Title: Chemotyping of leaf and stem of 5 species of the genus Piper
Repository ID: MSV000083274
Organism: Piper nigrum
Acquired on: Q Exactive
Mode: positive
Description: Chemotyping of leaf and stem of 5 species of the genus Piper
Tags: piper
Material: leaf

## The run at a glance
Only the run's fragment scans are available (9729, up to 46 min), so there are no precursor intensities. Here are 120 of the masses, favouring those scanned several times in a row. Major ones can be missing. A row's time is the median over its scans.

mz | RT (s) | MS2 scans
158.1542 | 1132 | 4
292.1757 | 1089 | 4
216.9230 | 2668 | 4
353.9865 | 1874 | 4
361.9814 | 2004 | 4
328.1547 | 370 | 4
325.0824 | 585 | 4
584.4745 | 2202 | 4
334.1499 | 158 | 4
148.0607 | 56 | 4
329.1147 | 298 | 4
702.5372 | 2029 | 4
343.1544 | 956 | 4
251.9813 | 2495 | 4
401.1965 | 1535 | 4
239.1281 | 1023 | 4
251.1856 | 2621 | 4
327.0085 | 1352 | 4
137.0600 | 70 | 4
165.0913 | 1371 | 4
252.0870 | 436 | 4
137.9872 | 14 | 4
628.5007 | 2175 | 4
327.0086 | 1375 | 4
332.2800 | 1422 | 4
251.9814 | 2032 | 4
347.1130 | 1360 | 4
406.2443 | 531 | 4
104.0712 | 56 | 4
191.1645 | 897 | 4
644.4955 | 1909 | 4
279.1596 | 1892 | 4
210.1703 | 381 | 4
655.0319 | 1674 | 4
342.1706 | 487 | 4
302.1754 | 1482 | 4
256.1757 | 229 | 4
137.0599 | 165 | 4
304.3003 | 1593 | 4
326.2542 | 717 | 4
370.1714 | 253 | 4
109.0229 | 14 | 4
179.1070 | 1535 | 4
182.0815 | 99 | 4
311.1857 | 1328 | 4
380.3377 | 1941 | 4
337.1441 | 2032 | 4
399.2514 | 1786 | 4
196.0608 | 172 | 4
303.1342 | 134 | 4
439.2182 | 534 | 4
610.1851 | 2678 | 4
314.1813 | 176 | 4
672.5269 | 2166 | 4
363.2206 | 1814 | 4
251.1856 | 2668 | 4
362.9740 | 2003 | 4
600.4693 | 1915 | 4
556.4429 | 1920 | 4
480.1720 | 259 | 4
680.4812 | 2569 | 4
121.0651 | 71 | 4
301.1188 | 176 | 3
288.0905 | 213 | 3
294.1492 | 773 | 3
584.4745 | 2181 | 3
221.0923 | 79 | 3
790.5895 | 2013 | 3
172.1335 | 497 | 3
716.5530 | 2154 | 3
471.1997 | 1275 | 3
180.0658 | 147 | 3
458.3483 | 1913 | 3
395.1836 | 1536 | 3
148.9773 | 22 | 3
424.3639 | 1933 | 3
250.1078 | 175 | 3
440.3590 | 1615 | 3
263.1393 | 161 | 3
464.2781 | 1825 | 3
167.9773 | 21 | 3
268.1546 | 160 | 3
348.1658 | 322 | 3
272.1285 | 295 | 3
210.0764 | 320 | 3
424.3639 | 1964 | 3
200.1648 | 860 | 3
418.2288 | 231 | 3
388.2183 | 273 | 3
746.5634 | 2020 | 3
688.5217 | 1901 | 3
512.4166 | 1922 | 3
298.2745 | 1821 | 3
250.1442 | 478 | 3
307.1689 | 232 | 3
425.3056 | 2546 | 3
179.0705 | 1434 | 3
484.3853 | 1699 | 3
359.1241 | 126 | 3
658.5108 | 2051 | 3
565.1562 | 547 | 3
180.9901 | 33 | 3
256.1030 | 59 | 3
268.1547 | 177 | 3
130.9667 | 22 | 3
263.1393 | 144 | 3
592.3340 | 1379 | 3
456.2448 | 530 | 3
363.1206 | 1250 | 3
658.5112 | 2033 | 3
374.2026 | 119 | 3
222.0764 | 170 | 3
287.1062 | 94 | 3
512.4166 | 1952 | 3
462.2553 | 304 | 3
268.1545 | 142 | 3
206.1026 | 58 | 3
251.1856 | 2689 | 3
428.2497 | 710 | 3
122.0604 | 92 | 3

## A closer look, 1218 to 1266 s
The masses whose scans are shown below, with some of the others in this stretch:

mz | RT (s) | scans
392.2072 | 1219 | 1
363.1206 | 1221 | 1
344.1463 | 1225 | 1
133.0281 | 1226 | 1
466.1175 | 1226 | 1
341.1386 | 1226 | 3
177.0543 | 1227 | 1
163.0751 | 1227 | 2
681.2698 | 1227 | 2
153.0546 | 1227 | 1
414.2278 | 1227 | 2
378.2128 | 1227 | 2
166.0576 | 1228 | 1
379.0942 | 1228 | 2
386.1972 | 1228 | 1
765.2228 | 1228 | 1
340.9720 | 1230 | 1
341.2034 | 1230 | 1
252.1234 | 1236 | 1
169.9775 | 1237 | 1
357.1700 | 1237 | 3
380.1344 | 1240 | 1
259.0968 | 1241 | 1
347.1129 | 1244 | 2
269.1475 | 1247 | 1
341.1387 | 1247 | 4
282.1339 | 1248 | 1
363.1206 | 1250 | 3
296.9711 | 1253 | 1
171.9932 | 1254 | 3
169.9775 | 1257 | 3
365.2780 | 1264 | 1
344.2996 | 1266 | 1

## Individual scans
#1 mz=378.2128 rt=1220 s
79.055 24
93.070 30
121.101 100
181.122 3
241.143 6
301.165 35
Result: C17H32NO8+; most likely C17H28O8 as [M+NH4]+. No structure assigned. Class: Carboxylic acids and derivatives.
Possible structures for C17H28O8 [M+NH4]+ (probability):
  21% 4,6,8-triacetyloxynonan-2-yl acetate, CC(=O)OC(C)CC(CC(CC(C)OC(C)=O)OC(C)=O)OC(C)=O
  14% [5-acetyloxy-3,3-bis(2-acetyloxyethyl)pentyl] acetate, CC(=O)OCCC(CCOC(C)=O)(CCOC(C)=O)CCOC(C)=O
  6% [(2R,3R,4R,5S)-3,4,5-triacetyloxynonan-2-yl] acetate, CCCCC(OC(C)=O)C(OC(C)=O)C(OC(C)=O)C(C)OC(C)=O
  59% something else
Annotated peaks:
  m/z 301.165 C15H25O6+ loss of C2H7NO2
  m/z 241.143 C13H21O4+
  m/z 121.101 C9H13+
  m/z 93.070 C7H9+
  m/z 79.055 C6H7+

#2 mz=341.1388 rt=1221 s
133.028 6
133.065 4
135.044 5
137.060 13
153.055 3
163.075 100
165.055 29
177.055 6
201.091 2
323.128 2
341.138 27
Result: Composition C20H21O5+; not identified further.
Annotated peaks:
  m/z 341.138 precursor
  m/z 177.055 C10H9O3+
  m/z 165.055 C9H9O3+
  m/z 163.075 C10H11O2+
  m/z 137.060 C8H9O2+
  m/z 135.044 C8H7O2+
  m/z 133.028 C8H5O2+

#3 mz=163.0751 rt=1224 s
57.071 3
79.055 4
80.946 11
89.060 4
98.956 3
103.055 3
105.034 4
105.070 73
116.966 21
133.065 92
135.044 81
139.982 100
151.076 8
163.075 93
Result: Composition C10H11O2+; not identified further.
Possible structures (probability):
  13% Safrole, C=CCc1ccc2c(c1)OCO2 as [M+H]+
  10% 1-(1,3-benzodioxol-5-yl)propan-2-ol, CC(O)Cc1ccc2c(c1)OCO2 as [M+H-H2O]+
  7% 1-(3,4-Methylenedioxyphenyl)-propane-1-ol, CCC(O)c1ccc2c(c1)OCO2 as [M+H-H2O]+
  70% something else
Annotated peaks:
  m/z 163.075 precursor
  m/z 135.044 C8H7O2+ loss of C2H4
  m/z 133.065 C9H9O+ loss of CH2O
  m/z 105.070 C8H9+ loss of C2H2O2

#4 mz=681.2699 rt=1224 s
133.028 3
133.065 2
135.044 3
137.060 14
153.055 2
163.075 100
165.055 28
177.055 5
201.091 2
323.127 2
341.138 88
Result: Tentative composition C40H41O10+.
Annotated peaks:
  m/z 341.138 C20H21O5+
  m/z 177.055 C10H9O3+
  m/z 165.055 C9H9O3+
  m/z 163.075 C10H11O2+
  m/z 137.060 C8H9O2+

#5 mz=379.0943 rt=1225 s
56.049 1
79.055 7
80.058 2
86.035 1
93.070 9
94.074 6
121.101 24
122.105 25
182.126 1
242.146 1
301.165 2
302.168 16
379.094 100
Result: Fragments with one fitting formula: 121.101 C9H13+, 93.070 C7H9+, 79.055 C6H7+.

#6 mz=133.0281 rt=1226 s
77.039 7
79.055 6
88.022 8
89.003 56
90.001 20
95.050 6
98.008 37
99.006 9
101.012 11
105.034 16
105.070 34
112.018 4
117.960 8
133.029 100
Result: Composition C8H5O2+; not identified further. Possibly formed in the source.

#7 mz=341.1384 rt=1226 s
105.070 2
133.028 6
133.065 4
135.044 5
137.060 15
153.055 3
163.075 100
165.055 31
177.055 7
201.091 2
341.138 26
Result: Composition C20H21O5+; not identified further.
Annotated peaks:
  m/z 341.138 precursor
  m/z 177.055 C10H9O3+
  m/z 165.055 C9H9O3+
  m/z 163.075 C10H11O2+
  m/z 137.060 C8H9O2+
  m/z 135.044 C8H7O2+
  m/z 133.028 C8H5O2+

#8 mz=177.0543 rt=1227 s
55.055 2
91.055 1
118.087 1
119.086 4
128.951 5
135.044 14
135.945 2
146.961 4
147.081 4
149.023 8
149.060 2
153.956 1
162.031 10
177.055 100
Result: Losses from the precursor: CO to 149.060, C2H4 to 149.023, C2H2O to 135.044. Fragments with one fitting formula: 149.023 C8H5O3+, 91.055 C7H7+. Possible markers: 149.023 (phthalate).

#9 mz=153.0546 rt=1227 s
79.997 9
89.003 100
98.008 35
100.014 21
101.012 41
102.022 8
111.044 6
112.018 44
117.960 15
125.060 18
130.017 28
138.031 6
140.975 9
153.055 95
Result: Losses from the precursor: CO to 125.060. Fragments with one fitting formula: 125.060 C7H9O2+, 111.044 C6H7O2+.

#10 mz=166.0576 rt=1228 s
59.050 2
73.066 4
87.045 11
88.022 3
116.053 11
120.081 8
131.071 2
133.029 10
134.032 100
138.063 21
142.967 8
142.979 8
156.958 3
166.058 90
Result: Losses from the precursor: CO to 138.063, CH4O to 134.032. Fragments with one fitting formula: 120.081 C8H10N+, 87.045 C4H7O2+.

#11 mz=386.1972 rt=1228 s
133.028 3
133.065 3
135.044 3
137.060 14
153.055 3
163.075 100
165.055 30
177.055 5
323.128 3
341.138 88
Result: Formula C22H27NO5 ([M+H]+), rings plus double bonds: 10. No structure assigned.
Annotated peaks:
  m/z 341.138 C20H21O5+ loss of C2H7N
  m/z 177.055 C10H9O3+
  m/z 165.055 C9H9O3+
  m/z 163.075 C10H11O2+
  m/z 137.060 C8H9O2+

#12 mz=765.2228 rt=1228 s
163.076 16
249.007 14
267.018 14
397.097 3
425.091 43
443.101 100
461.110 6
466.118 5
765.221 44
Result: Composition C33H42NaO19+; not identified further.
Annotated peaks:
  m/z 765.221 precursor
  m/z 443.101 C13H24NaO15+
  m/z 425.091 C13H22NaO14+
  m/z 163.076 C10H11O2+

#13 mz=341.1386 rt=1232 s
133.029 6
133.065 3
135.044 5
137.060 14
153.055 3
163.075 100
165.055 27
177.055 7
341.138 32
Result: Composition C20H21O5+; not identified further.
Annotated peaks:
  m/z 341.138 precursor
  m/z 177.055 C10H9O3+
  m/z 165.055 C9H9O3+
  m/z 163.075 C10H11O2+
  m/z 137.060 C8H9O2+
  m/z 135.044 C8H7O2+
  m/z 133.029 C8H5O2+

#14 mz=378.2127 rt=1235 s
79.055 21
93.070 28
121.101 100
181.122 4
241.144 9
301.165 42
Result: C17H32NO8+; most likely C17H28O8 as [M+NH4]+. No structure assigned. Class: Carboxylic acids and derivatives.
Possible structures for C17H28O8 [M+NH4]+ (probability):
  21% 4,6,8-triacetyloxynonan-2-yl acetate, CC(=O)OC(C)CC(CC(CC(C)OC(C)=O)OC(C)=O)OC(C)=O
  14% [5-acetyloxy-3,3-bis(2-acetyloxyethyl)pentyl] acetate, CC(=O)OCCC(CCOC(C)=O)(CCOC(C)=O)CCOC(C)=O
  6% [(2R,3R,4R,5S)-3,4,5-triacetyloxynonan-2-yl] acetate, CCCCC(OC(C)=O)C(OC(C)=O)C(OC(C)=O)C(C)OC(C)=O
  59% something else
Annotated peaks:
  m/z 301.165 C15H25O6+ loss of C2H7NO2
  m/z 241.144 C13H21O4+
  m/z 121.101 C9H13+
  m/z 93.070 C7H9+
  m/z 79.055 C6H7+

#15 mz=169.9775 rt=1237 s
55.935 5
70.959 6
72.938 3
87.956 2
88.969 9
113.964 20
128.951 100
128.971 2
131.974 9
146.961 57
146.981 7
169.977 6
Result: Reads as inorganic or metal-containing ion.

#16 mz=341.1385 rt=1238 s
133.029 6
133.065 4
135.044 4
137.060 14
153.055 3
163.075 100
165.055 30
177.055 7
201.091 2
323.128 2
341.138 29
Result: Composition C20H21O5+; not identified further.
Annotated peaks:
  m/z 341.138 precursor
  m/z 177.055 C10H9O3+
  m/z 165.055 C9H9O3+
  m/z 163.075 C10H11O2+
  m/z 137.060 C8H9O2+
  m/z 135.044 C8H7O2+
  m/z 133.065 C9H9O+
  m/z 133.029 C8H5O2+

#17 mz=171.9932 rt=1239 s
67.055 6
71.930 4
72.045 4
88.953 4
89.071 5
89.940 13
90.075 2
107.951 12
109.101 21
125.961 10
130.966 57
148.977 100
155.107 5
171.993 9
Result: Reads as iron adduct ion (FeC4H8N2O2+).

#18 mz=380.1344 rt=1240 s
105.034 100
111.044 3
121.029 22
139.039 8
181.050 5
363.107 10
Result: Formula only (level 4): C18H18O8, [M+NH4]+.
Annotated peaks:
  m/z 181.050 C9H9O4+
  m/z 139.039 C7H7O3+
  m/z 121.029 C7H5O2+
  m/z 105.034 C7H5O+

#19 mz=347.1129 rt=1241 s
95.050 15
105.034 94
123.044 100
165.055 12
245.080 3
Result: Composition C18H19O7+; not identified further. Class: Benzene and substituted derivatives.
Possible structures (probability):
  13% CC(=O)OC1C=CC2OC2(COC(=O)c2ccccc2)C1OC(C)=O as [M+H]+
  3% CC(=O)OC1C=CC(O)C(O)(COC(=O)c2ccccc2)C1OC(C)=O as [M+H-H2O]+
  84% something else
Annotated peaks:
  m/z 165.055 C9H9O3+
  m/z 123.044 C7H7O2+
  m/z 105.034 C7H5O+
  m/z 95.050 C6H7O+

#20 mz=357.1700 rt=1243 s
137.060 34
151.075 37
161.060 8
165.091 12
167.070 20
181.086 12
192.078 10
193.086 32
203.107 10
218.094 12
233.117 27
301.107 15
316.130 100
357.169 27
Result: Composition C21H25O5+; not identified further.
Annotated peaks:
  m/z 357.169 precursor
  m/z 316.130 C18H20O5+•
  m/z 301.107 C17H17O5+ loss of C4H8
  m/z 233.117 C14H17O3+
  m/z 218.094 C13H14O3+•
  m/z 203.107 C13H15O2+
  m/z 193.086 C11H13O3+
  m/z 181.086 C10H13O3+
  m/z 167.070 C9H11O3+
  m/z 165.091 C10H13O2+
  m/z 161.060 C10H9O2+
  m/z 151.075 C9H11O2+
  m/z 137.060 C8H9O2+

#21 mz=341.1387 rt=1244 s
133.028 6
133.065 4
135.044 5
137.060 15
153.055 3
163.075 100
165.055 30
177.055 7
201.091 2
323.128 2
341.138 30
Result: Composition C20H21O5+; not identified further.
Annotated peaks:
  m/z 341.138 precursor
  m/z 177.055 C10H9O3+
  m/z 165.055 C9H9O3+
  m/z 163.075 C10H11O2+
  m/z 137.060 C8H9O2+
  m/z 135.044 C8H7O2+
  m/z 133.028 C8H5O2+

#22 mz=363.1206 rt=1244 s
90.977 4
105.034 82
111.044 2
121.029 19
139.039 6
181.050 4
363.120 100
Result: Composition C20H20NaO5+; not identified further. Another ion of the same compound would help confirm this.
Annotated peaks:
  m/z 363.120 precursor
  m/z 181.050 C9H9O4+
  m/z 139.039 C7H7O3+
  m/z 121.029 C7H5O2+
  m/z 105.034 C7H5O+

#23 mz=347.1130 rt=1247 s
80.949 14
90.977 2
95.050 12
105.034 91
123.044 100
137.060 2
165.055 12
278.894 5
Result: Composition C18H19O7+; not identified further. Class: Benzene and substituted derivatives.
Possible structures (probability):
  13% CC(=O)OC1C=CC2OC2(COC(=O)c2ccccc2)C1OC(C)=O as [M+H]+
  3% CC(=O)OC1C=CC(O)C(O)(COC(=O)c2ccccc2)C1OC(C)=O as [M+H-H2O]+
  84% something else
Annotated peaks:
  m/z 165.055 C9H9O3+
  m/z 123.044 C7H7O2+
  m/z 105.034 C7H5O+
  m/z 95.050 C6H7O+

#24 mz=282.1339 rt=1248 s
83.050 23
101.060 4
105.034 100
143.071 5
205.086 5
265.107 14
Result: Composition C14H20NO5+; not identified further. Class: Benzene and substituted derivatives.
Annotated peaks:
  m/z 265.107 C14H17O5+ loss of NH3
  m/z 205.086 C12H13O3+ loss of C2H7NO2
  m/z 143.071 C7H11O3+
  m/z 105.034 C7H5O+
  m/z 83.050 C5H7O+

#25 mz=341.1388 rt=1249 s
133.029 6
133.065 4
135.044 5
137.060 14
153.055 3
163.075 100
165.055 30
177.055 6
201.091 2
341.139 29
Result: Composition C20H21O5+; not identified further.
Annotated peaks:
  m/z 341.139 precursor
  m/z 177.055 C10H9O3+
  m/z 165.055 C9H9O3+
  m/z 163.075 C10H11O2+
  m/z 137.060 C8H9O2+
  m/z 135.044 C8H7O2+
  m/z 133.029 C8H5O2+

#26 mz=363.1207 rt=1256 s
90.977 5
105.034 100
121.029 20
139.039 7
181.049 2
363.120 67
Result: Composition C20H20NaO5+; not identified further. Another ion of the same compound would help confirm this.
Annotated peaks:
  m/z 363.120 precursor
  m/z 139.039 C7H7O3+
  m/z 121.029 C7H5O2+
  m/z 105.034 C7H5O+

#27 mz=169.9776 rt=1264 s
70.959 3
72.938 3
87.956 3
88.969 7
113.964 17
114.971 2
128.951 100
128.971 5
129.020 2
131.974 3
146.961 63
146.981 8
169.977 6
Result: Reads as inorganic or metal-containing ion.

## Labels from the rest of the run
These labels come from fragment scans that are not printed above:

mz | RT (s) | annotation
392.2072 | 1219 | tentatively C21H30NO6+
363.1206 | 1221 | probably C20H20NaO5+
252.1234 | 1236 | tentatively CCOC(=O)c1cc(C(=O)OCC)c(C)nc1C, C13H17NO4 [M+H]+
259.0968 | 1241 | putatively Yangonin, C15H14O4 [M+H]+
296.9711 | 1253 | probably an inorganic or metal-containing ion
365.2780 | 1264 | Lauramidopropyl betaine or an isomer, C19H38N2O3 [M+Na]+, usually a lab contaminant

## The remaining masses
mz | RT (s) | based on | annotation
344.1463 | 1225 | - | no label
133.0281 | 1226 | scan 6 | probably C8H5O2+
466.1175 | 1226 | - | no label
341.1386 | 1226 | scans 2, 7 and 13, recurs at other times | C20H21O5+ (perhaps background, or a peak's tail)
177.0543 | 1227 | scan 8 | no label
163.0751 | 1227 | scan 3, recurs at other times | C10H11O2+ (perhaps background, or a peak's tail)
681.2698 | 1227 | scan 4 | tentatively C40H41O10+
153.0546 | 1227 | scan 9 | no label
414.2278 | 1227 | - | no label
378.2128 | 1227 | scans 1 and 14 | probably C17H28O8 [M+NH4]+
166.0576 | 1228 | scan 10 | no label
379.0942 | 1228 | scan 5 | no label
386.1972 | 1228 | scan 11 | probably C22H27NO5 [M+H]+
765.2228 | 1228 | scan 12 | C33H42NaO19+
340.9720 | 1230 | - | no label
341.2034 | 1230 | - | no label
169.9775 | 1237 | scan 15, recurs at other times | probably an inorganic or metal-containing ion (perhaps background, or a peak's tail)
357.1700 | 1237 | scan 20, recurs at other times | C21H25O5+ (perhaps background, or a peak's tail)
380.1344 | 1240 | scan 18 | probably C18H18O8 [M+NH4]+
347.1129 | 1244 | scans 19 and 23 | C18H19O7+
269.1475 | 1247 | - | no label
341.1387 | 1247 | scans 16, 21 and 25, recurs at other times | C20H21O5+ (perhaps background, or a peak's tail)
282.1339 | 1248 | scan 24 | C14H20NO5+
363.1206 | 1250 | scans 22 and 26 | probably C20H20NaO5+
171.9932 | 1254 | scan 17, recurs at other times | probably an iron adduct ion (perhaps background, or a peak's tail)
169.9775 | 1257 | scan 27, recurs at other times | probably an inorganic or metal-containing ion (perhaps background, or a peak's tail)
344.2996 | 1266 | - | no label